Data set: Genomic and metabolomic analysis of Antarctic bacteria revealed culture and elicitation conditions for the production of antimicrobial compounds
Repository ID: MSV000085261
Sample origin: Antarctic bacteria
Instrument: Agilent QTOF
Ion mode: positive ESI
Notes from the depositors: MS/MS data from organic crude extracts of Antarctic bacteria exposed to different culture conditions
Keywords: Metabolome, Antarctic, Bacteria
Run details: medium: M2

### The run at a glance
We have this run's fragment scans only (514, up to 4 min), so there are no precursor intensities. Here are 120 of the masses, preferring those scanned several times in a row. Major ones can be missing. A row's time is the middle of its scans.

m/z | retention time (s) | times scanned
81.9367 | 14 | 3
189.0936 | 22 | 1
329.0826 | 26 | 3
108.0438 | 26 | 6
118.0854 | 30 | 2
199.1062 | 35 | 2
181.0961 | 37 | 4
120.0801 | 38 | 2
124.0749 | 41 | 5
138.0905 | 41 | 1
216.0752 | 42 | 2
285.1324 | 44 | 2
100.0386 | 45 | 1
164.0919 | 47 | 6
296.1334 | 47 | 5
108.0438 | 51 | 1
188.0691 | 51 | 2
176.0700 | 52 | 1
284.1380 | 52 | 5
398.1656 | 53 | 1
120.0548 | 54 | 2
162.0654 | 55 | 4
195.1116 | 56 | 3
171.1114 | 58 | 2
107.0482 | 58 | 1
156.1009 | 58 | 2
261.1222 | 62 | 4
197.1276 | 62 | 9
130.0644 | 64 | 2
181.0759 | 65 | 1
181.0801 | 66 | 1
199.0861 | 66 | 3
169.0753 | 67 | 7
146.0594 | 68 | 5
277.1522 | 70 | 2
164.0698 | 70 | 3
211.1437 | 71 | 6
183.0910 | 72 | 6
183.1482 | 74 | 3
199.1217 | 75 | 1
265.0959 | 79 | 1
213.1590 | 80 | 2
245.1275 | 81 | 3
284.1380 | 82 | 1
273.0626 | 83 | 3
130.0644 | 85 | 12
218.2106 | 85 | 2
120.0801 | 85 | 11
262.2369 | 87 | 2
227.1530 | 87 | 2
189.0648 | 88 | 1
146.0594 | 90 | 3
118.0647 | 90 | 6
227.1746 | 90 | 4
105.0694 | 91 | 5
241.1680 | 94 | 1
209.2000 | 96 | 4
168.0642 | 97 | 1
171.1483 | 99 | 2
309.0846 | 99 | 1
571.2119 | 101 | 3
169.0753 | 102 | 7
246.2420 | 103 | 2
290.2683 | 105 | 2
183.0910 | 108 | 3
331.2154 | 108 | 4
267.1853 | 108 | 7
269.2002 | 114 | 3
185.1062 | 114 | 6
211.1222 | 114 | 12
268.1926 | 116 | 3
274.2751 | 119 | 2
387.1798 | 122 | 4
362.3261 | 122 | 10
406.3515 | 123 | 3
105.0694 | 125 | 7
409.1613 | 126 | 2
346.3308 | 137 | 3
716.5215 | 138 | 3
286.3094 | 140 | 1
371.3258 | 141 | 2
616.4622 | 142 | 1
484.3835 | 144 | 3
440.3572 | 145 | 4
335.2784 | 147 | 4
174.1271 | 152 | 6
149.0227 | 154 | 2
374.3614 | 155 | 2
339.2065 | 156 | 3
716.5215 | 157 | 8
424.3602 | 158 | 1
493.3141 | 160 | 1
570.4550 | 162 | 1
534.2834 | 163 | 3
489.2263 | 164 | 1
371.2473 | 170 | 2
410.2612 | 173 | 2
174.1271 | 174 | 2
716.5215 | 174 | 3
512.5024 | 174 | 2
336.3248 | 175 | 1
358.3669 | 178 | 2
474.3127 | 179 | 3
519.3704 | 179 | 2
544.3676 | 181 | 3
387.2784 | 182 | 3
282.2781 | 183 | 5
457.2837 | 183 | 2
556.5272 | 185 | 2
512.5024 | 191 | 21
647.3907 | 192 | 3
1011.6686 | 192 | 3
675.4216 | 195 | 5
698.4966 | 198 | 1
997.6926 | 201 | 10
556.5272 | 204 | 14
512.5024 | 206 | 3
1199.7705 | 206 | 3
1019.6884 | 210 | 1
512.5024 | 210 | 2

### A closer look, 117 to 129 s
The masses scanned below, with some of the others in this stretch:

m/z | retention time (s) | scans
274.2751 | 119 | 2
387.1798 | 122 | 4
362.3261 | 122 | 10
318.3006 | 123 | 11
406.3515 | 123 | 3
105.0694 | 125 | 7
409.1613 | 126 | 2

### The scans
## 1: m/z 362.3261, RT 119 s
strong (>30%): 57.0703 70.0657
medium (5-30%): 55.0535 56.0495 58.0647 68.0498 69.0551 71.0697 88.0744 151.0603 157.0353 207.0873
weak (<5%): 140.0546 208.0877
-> Likely formula C20H43NO4 ([M+H]+, ion C20H44NO4+). Likely class: Organonitrogen compounds.
Possible structures for C20H43NO4 [M+H]+ (probability):
- CCCCCCCCCCCCN(CCOCCO)CCOCCO: 0.22
- CCCCCCCCCCCCOCCOCCN(CCO)CCO (in silico): 0.05
- something else: 0.73

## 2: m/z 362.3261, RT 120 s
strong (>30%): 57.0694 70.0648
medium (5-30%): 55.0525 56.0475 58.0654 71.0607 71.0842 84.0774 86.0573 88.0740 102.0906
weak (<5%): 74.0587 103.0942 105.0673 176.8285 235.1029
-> Likely formula C20H43NO4 ([M+H]+, ion C20H44NO4+). Likely class: Organonitrogen compounds.
Possible structures for C20H43NO4 [M+H]+ (probability):
- CCCCCCCCCCCCN(CCOCCO)CCOCCO: 0.22
- CCCCCCCCCCCCOCCOCCN(CCO)CCO (in silico): 0.05
- something else: 0.73

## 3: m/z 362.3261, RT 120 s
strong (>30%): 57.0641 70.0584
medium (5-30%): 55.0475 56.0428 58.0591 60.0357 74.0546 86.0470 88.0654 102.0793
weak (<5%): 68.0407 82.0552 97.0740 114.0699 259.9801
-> Best ion formula, uncertain: C20H44NO4+. This scan alone may not settle the call. Some main peaks are unassigned, so the spectrum may be mixed.

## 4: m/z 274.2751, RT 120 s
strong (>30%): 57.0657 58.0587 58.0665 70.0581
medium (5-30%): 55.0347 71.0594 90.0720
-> Composition C16H36NO2+; not identified further. This scan alone may not settle the call. Some main peaks are unassigned, so the spectrum may be mixed.

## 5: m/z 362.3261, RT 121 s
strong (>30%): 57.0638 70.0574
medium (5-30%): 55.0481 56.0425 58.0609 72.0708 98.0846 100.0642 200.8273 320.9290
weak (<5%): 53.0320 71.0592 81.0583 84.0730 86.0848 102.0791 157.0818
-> Best ion formula, uncertain: C20H44NO4+. This scan alone may not settle the call. Some main peaks are unassigned, so the spectrum may be mixed.

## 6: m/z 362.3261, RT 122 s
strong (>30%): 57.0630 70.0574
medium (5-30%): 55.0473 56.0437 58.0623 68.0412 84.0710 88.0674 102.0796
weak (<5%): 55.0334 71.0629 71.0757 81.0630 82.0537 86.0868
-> Best ion formula, uncertain: C20H44NO4+. This scan alone may not settle the call. Some main peaks are unassigned, so the spectrum may be mixed.

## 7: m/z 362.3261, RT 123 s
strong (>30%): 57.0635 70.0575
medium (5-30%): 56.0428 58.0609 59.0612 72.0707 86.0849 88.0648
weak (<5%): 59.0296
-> Best ion formula, uncertain: C20H44NO4+. This scan alone may not settle the call. Some main peaks are unassigned, so the spectrum may be mixed.

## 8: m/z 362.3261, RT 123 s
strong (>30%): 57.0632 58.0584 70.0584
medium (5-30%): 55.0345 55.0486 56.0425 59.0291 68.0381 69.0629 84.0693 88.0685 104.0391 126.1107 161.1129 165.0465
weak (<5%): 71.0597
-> Best ion formula, uncertain: C20H44NO4+. This scan alone may not settle the call. Some main peaks are unassigned, so the spectrum may be mixed.

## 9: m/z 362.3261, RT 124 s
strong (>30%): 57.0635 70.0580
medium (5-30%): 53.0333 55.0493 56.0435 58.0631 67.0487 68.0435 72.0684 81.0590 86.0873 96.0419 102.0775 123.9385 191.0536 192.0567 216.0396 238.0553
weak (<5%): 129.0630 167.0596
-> Best ion formula, uncertain: C20H44NO4+. This scan alone may not settle the call. Some main peaks are unassigned, so the spectrum may be mixed.

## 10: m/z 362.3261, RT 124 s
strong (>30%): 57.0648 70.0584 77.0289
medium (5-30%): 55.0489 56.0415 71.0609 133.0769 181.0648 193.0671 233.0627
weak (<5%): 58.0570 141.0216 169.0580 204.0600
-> Best ion formula, uncertain: C20H44NO4+. This scan alone may not settle the call. Some main peaks are unassigned, so the spectrum may be mixed.

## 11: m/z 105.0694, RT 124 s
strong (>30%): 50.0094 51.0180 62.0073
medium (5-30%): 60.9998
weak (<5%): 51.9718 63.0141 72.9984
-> Composition C8H9+; not identified further. Some main peaks are unassigned, so the spectrum may be mixed.

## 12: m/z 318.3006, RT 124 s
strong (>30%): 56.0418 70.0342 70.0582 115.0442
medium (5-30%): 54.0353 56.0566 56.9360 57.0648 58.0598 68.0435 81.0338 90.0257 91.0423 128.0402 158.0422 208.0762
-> Best ion formula, uncertain: C18H40NO3+. This scan alone may not settle the call. Some main peaks are unassigned, so the spectrum may be mixed.

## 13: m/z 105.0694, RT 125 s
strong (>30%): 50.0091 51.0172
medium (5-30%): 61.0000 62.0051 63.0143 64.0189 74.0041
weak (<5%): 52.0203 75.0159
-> Composition C8H9+; not identified further. Some main peaks are unassigned, so the spectrum may be mixed.

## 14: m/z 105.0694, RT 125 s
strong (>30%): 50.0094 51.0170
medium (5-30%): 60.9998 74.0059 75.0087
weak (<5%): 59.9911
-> Composition C8H9+; not identified further. Some main peaks are unassigned, so the spectrum may be mixed.

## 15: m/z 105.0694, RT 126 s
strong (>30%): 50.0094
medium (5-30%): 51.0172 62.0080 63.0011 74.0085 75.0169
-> Composition C8H9+; not identified further. Some main peaks are unassigned, so the spectrum may be mixed.

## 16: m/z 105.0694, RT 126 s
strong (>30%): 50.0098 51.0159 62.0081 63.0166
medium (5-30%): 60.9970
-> Composition C8H9+; not identified further. Some main peaks are unassigned, so the spectrum may be mixed.

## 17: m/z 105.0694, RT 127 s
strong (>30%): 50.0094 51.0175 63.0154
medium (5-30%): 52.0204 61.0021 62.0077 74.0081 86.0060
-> Composition C8H9+; not identified further. Some main peaks are unassigned, so the spectrum may be mixed.

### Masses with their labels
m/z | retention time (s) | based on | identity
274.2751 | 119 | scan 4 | probably C16H36NO2+ (the spectrum may be mixed)
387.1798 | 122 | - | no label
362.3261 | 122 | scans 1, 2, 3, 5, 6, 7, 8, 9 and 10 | probably C20H43NO4 [M+H]+
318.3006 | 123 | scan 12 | tentatively C18H40NO3+ (the spectrum may be mixed)
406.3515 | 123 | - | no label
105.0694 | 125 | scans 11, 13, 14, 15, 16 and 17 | probably C8H9+ (the spectrum may be mixed)
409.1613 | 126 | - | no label